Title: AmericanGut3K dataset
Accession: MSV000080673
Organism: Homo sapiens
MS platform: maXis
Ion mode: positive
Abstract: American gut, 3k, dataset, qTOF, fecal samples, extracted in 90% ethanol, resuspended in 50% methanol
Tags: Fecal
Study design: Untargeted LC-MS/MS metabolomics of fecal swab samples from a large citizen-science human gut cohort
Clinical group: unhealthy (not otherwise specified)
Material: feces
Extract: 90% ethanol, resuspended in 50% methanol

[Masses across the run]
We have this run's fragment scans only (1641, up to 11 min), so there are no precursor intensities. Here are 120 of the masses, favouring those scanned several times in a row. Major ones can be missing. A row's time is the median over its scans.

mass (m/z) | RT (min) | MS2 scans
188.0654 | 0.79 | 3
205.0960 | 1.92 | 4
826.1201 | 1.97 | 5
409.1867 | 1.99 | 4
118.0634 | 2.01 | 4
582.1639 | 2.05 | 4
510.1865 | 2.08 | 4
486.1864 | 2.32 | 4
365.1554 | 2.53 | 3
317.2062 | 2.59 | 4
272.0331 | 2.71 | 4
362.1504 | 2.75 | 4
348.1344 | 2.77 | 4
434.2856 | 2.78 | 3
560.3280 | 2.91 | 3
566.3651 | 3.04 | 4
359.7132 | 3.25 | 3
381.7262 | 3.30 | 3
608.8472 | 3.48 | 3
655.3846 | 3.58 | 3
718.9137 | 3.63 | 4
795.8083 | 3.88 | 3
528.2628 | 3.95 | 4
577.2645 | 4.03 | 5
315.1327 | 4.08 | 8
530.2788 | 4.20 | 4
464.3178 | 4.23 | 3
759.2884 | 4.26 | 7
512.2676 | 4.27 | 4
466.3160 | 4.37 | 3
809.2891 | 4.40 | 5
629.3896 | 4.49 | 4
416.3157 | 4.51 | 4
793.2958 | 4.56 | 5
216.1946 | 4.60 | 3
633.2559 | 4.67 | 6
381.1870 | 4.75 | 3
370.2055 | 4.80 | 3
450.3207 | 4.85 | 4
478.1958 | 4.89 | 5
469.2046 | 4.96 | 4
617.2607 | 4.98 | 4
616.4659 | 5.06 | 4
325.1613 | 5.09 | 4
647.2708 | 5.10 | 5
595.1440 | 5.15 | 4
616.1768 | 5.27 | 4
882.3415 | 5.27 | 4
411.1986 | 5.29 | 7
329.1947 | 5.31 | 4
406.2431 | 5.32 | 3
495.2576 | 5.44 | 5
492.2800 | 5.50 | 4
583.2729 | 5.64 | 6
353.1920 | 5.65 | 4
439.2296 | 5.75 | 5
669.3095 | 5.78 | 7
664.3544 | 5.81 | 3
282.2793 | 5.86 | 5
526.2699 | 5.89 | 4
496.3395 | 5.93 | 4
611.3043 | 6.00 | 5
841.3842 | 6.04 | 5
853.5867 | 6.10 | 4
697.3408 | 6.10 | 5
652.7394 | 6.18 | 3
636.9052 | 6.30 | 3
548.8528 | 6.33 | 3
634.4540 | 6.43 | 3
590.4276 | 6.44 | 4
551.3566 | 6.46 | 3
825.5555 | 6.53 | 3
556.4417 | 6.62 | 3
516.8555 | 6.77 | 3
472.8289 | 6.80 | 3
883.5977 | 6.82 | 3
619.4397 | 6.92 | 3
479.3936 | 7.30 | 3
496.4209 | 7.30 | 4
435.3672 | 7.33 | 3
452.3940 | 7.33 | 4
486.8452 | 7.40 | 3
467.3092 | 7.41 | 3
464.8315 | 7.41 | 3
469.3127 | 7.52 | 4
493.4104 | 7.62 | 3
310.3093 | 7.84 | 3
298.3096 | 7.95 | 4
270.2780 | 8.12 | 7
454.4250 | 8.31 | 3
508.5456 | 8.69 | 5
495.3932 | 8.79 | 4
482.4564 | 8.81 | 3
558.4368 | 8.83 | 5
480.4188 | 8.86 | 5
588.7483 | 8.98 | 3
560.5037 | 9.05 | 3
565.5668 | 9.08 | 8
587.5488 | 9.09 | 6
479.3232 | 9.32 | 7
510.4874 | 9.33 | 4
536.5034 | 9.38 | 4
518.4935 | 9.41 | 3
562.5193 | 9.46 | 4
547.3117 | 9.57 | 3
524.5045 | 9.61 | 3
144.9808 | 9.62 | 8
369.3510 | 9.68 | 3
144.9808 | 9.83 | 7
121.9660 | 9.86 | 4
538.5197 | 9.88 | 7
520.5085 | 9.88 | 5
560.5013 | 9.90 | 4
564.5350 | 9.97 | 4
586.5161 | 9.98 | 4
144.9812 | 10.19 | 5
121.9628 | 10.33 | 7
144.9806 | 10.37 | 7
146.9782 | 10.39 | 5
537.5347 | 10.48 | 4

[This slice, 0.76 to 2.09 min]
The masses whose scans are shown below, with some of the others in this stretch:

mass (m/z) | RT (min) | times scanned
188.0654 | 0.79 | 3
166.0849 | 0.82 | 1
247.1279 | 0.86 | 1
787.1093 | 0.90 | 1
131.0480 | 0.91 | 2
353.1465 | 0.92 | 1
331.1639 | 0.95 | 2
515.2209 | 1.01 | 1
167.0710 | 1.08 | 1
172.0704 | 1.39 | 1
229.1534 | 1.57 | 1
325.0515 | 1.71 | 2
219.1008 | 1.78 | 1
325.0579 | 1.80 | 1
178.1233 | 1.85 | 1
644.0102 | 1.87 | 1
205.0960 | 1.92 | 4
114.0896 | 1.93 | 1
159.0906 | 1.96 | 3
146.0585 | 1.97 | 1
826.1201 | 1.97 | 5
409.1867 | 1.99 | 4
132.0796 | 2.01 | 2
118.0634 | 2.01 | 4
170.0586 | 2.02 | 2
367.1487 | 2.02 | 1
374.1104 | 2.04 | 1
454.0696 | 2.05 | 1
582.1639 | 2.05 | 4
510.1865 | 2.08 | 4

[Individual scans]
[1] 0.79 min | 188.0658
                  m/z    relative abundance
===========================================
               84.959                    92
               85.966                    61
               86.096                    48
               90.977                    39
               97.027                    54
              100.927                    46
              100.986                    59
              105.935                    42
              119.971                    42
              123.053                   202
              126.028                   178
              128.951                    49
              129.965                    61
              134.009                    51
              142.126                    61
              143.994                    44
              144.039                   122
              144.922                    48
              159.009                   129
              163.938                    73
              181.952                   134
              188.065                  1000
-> C6H10N3O4+; most likely C6H9N3O4 as [M+H]+. No structure assigned.

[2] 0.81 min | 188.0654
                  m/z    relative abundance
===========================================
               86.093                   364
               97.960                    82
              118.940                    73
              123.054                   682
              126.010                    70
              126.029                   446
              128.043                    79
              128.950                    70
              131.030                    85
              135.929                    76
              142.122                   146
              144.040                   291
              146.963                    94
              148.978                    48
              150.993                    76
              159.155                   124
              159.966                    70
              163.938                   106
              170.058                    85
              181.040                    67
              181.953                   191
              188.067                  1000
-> Ion formula probably C6H10N3O4+.

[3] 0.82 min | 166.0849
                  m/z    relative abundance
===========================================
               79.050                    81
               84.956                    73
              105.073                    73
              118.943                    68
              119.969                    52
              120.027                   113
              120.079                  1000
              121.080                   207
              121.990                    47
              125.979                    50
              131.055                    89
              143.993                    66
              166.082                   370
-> The ion is C9H12NO2+. A better scan would help confirm this.
Assigned peaks:
- 120.079: C8H10N+ (loss of CH2O2)
Structure candidates, most likely first:
- 27% Cinnamic acid, O=C(O)C=Cc1ccccc1 as [M+NH4]+
- 5% Phenylalanine, NC(Cc1ccccc1)C(=O)O as [M+H]+
- 68% not listed

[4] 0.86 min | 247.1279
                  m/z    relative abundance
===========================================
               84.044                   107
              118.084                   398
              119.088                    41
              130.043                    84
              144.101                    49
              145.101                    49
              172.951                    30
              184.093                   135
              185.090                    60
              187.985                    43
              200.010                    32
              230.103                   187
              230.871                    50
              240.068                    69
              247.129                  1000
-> C10H19N2O5+; most likely C10H18N2O5 as [M+H]+. No structure assigned. Class: Carboxylic acids and derivatives.
Assigned peaks:
- 84.044: C4H6NO+
- 118.084: C5H12NO2+
- 144.101: C7H14NO2+
- 185.090: C8H13N2O3+ (loss of C2H6O2)
- 230.103: C10H16NO5+ (loss of NH3)
- 247.129: C10H19N2O5+ (precursor)
Structure candidates for C10H18N2O5 [M+H]+, most likely first:
- 36% gamma-glutamylvaline, CC(C)C(NC(=O)CCC(N)C(=O)O)C(=O)O
- 15% 2-amino-5-[[(1S)-1-carboxybutyl]amino]-5-oxopentanoic acid, CCCC(NC(=O)CCC(N)C(=O)O)C(=O)O
- 49% not listed

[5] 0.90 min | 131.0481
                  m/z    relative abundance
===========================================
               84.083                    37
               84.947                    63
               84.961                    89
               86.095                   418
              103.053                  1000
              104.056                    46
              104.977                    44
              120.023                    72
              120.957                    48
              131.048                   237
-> Mass differences fit CO to 103.053.

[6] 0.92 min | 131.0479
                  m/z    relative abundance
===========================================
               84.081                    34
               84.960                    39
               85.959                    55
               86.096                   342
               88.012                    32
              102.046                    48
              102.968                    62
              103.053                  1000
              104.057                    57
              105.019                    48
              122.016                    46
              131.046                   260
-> Mass differences fit CO to 103.053.

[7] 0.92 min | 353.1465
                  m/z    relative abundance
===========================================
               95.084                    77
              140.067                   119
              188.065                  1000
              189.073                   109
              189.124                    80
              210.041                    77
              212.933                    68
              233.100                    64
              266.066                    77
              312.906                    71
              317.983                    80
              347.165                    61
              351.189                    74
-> Ion formula probably C18H22N2NaO4+. A better scan would help confirm this.
Assigned peaks:
- 140.067: C5H11NNaO2+
- 188.065: C9H11NNaO2+

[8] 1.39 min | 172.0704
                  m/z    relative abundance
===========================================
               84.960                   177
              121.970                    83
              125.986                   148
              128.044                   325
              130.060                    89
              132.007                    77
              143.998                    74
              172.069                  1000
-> Best structure, with high confidence: Metronidazole, Cc1ncc([N+](=O)[O-])n1CCO (C6H9N3O3, [M+H]+).

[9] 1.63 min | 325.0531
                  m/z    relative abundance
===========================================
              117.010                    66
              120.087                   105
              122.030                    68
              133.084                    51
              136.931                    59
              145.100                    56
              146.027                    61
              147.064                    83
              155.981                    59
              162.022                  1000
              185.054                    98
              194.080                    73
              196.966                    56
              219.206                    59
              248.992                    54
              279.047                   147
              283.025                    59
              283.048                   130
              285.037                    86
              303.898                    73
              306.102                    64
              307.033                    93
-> Likely N,N'-Diacetyl-L-cystine, CC(=O)NC(CSSCC(NC(C)=O)C(=O)O)C(=O)O (C10H16N2O6S2, [M+H]+). A better scan would help confirm this.
Assigned peaks:
- 117.010: C3H5N2OS+
- 133.084: C6H13O3+
- 146.027: C5H8NO2S+
- 147.064: C6H11O4+
- 162.022: C5H8NO3S+ (*SCC(NC(C)=O)C(=O)O)
- 185.054: C7H9N2O4+
- 196.966: C3H5N2O4S2+
- 279.047: C9H15N2O4S2+ (loss of CH2O2)
Structure candidates for C10H16N2O6S2 [M+H]+, most likely first:
- 74% N,N'-Diacetyl-L-cystine, CC(=O)NC(CSSCC(NC(C)=O)C(=O)O)C(=O)O
- 26% not listed

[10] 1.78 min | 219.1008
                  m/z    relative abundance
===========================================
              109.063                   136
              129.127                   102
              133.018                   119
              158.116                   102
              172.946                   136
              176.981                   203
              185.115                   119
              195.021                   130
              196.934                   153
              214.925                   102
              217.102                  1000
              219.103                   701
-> Ion formula probably C13H15O3+. Another ion of the same compound would help confirm this.

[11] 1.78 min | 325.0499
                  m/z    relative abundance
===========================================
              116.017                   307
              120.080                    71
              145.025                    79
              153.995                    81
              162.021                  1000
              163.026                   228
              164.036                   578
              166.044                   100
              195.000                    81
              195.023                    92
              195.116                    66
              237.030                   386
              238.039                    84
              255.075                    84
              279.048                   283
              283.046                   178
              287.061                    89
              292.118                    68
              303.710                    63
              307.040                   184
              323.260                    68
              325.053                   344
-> Likely N,N'-Diacetyl-L-cystine, CC(=O)NC(CSSCC(NC(C)=O)C(=O)O)C(=O)O (C10H16N2O6S2, [M+H]+). Class: Carboxylic acids and derivatives.
Assigned peaks:
- 116.017: C4H6NOS+
- 120.080: C8H10N+
- 145.025: C4H5N2O4+
- 153.995: C6H4NO2S+
- 162.021: C5H8NO3S+ (*SCC(NC(C)=O)C(=O)O)
- 164.036: C5H10NO3S+ (*SCC(NC(C)=O)C(=O)O)
- 237.030: C10H9N2O3S+
- 307.040: C10H15N2O5S2+ (loss of H2O)
- 325.053: C10H17N2O6S2+ (precursor)
Structure candidates for C10H16N2O6S2 [M+H]+, most likely first:
- 83% N,N'-Diacetyl-L-cystine, CC(=O)NC(CSSCC(NC(C)=O)C(=O)O)C(=O)O
- 17% not listed

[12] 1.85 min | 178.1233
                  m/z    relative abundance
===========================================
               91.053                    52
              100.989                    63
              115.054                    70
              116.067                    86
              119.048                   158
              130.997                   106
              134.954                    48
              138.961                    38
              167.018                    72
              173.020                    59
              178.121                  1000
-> The ion is C11H16NO+. A better scan would help confirm this.

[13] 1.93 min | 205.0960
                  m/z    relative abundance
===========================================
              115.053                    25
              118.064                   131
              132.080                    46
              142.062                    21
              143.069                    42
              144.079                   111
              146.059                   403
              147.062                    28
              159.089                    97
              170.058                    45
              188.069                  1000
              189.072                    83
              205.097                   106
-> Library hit: Tryptophan; C11H12N2O2; [M+H]+; NC(Cc1c[nH]c2ccccc12)C(=O)O. Ambiguous: O=C(O)CNCc1c[nH]c2ccccc12 fits too. Belongs to Indoles and derivatives.
Assigned peaks:
- 115.053: C9H7+ (loss of C2H6N2O2)
- 118.064: C8H8N+ (loss of C3H5NO2)
- 132.080: C9H10N+ (loss of C2H3NO2)
- 142.062: C10H8N+ (loss of CH5NO2)
- 144.079: C10H10N+ (loss of CH3NO2)
- 146.059: C9H8NO+ (loss of C2H5NO)
- 159.089: C10H11N2+ (loss of CH2O2)
- 170.058: C11H8NO+ (loss of H2O + NH3)
- 188.069: C11H10NO2+ (loss of NH3)
- 205.097: C11H13N2O2+ (precursor)

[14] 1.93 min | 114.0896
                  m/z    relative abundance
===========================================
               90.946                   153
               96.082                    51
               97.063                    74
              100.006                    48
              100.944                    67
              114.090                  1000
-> C6H12NO+; most likely C6H11NO as [M+H]+. No structure assigned.

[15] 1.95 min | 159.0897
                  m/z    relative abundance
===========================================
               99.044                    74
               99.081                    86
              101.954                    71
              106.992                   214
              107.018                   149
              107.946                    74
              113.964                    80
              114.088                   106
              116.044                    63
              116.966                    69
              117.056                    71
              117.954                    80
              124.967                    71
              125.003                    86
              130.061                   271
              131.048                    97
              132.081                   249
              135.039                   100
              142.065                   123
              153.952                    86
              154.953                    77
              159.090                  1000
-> The ion is C10H11N2+. A better scan would help confirm this.

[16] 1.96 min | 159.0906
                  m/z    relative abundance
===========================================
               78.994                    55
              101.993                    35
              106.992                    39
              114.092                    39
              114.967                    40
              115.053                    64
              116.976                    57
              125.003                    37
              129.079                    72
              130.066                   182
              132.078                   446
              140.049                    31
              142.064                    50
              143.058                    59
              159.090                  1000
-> C10H11N2+; most likely C10H10N2 as [M+H]+. No structure assigned. A better scan would help confirm this.
Assigned peaks:
- 115.053: C9H7+ (loss of CH4N2)
- 130.066: C9H8N+ (loss of CH3N)
- 132.078: C9H10N+ (loss of HCN)
- 142.064: C10H8N+ (loss of NH3)
- 143.058: C9H7N2+ (loss of CH4)
- 159.090: C10H11N2+ (precursor)
Structure candidates for C10H10N2 [M+H]+, most likely first:
- 14% 1,8-Diaminonaphthalene, Nc1cccc2cccc(N)c12
- 8% 1,5-Naphthalenediamine, Nc1cccc2c(N)cccc12
- 78% not listed

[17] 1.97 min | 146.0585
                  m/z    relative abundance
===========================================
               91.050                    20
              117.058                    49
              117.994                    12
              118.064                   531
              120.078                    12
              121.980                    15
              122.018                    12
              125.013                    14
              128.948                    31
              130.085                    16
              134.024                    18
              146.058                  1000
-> The ion is C9H8NO+. A better scan would help confirm this.
Assigned peaks:
- 118.064: C8H8N+ (loss of CO)
- 146.058: C9H8NO+ (precursor)

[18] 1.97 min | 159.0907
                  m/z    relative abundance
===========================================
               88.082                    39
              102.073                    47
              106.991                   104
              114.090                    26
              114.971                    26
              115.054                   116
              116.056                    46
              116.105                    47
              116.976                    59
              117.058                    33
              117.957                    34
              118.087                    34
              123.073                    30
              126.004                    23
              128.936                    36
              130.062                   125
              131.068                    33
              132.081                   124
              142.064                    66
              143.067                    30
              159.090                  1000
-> C10H11N2+; most likely C10H10N2 as [M+H]+. No structure assigned.

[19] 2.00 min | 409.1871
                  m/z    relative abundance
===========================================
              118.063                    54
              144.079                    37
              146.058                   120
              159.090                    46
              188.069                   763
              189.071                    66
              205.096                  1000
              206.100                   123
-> Appears at about the same time as scan 13, and together they fit one molecule, C11H12N2O2, as [M+H]+ there and [2M+H]+ here. The ion is then C22H25N4O4+.
Assigned peaks:
- 118.063: C8H8N+
- 146.058: C9H8NO+
- 159.090: C10H11N2+
- 188.069: C11H10NO2+
- 205.096: C11H13N2O2+

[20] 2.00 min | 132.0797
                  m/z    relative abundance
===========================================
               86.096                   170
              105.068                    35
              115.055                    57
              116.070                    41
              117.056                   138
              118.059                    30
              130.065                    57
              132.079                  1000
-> Ion formula probably C9H10N+. Possibly formed in the source.

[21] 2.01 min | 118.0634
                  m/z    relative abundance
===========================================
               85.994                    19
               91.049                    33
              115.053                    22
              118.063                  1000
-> The ion is C8H8N+. A better scan would help confirm this.

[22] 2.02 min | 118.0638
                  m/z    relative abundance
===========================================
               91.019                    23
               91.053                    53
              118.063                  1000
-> The ion is C8H8N+. A better scan would help confirm this.
Assigned peaks:
- 91.053: C7H7+ (loss of HCN)
- 118.063: C8H8N+ (precursor)

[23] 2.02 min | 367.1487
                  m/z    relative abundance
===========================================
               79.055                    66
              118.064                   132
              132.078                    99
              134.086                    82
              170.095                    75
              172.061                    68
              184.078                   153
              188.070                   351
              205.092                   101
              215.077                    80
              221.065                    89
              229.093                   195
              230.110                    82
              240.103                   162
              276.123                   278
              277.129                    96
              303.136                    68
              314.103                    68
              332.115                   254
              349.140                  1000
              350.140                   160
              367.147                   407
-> Ion formula probably C17H23N2O7+. A better scan would help confirm this.
Assigned peaks:
- 79.055: C6H7+
- 118.064: C8H8N+
- 170.095: C12H12N+
- 188.070: C11H10NO2+
- 221.065: C8H13O7+
- 240.103: C15H14NO2+
- 276.123: C15H18NO4+ (loss of C2H5NO3)
- 314.103: C17H16NO5+ (loss of 2 H2O + NH3)
- 349.140: C17H21N2O6+ (loss of H2O)
- 367.147: C17H23N2O7+ (precursor)
Structure candidates for C17H22N2O7 [M+H]+, most likely first:
- 15% O=C(O)C(Cc1c[nH]c2ccccc12)NCC(=O)C(O)C(O)C(O)CO
- 14% N-(1-Deoxy-1-fructosyl)tryptophan, O=C(O)C(Cc1c[nH]c2ccccc12)NCC1(O)OC(CO)C(O)C1O
- 4% O=C(O)C(Cc1c[nH]c2ccccc12)NCC1(O)OCC(O)C(O)C1O
- 3% O=C(O)C(Cc1c[nH]c2ccccc12)NC1(CO)OCC(O)C(O)C1O
- 3% O=C(O)C(Cc1c[nH]c2ccccc12)NC1OC(CO)C(O)C(O)C1O
- 61% not listed

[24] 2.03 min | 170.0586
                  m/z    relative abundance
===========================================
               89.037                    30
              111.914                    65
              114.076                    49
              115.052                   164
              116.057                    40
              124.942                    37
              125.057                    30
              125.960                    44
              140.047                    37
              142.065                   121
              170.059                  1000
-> C11H8NO+; most likely C11H7NO as [M+H]+. No structure assigned.
Assigned peaks:
- 89.037: C7H5+ (loss of C4H3NO)
- 115.052: C9H7+ (loss of C2HNO)
- 140.047: C10H6N+ (loss of CH2O)
- 142.065: C10H8N+ (loss of CO)
- 170.059: C11H8NO+ (precursor)

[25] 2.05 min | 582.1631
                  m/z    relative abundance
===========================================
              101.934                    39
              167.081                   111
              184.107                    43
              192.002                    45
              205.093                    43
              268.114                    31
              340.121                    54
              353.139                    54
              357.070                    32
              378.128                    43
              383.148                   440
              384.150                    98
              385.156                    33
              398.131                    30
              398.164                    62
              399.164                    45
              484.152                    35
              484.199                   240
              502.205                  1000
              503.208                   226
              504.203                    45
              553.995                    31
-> Mass differences fit SO3 to 502.205.

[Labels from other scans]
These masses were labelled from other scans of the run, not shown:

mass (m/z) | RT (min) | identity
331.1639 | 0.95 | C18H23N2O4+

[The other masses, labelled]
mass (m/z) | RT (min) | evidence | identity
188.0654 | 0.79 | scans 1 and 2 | probably C6H9N3O4 [M+H]+
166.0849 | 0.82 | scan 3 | probably C9H12NO2+
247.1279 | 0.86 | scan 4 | probably C10H18N2O5 [M+H]+
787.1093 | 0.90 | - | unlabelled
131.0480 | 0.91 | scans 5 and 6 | unlabelled
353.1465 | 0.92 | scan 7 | tentatively C18H22N2NaO4+
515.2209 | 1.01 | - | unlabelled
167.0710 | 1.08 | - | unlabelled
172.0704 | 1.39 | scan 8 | likely Metronidazole, C6H9N3O3 [M+H]+
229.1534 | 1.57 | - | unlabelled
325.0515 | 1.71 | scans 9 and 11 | likely N,N'-Diacetyl-L-cystine, C10H16N2O6S2 [M+H]+
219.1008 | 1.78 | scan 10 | tentatively C13H15O3+
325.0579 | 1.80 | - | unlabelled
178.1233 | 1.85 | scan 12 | probably C11H16NO+
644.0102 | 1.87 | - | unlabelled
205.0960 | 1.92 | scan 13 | putatively Tryptophan or an isomer, C11H12N2O2 [M+H]+
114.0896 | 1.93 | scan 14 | probably C6H11NO [M+H]+
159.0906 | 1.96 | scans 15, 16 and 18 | probably C10H10N2 [M+H]+
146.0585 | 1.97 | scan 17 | probably C9H8NO+
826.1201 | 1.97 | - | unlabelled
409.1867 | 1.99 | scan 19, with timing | probably [2M+H]+ of the molecule that gives 205.0960 (putatively Tryptophan or an isomer)
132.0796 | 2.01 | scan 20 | tentatively C9H10N+
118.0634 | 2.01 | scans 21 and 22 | probably C8H8N+
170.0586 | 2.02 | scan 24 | probably C11H7NO [M+H]+
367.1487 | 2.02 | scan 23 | tentatively C17H23N2O7+
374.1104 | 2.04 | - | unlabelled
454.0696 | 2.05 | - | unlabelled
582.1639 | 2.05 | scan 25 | unlabelled
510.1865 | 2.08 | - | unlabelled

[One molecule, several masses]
- At 1.92 min, 2 masses probably come from one molecule, putatively Tryptophan or an isomer (C11H12N2O2): 205.0960 [M+H]+ and 409.1867 [2M+H]+.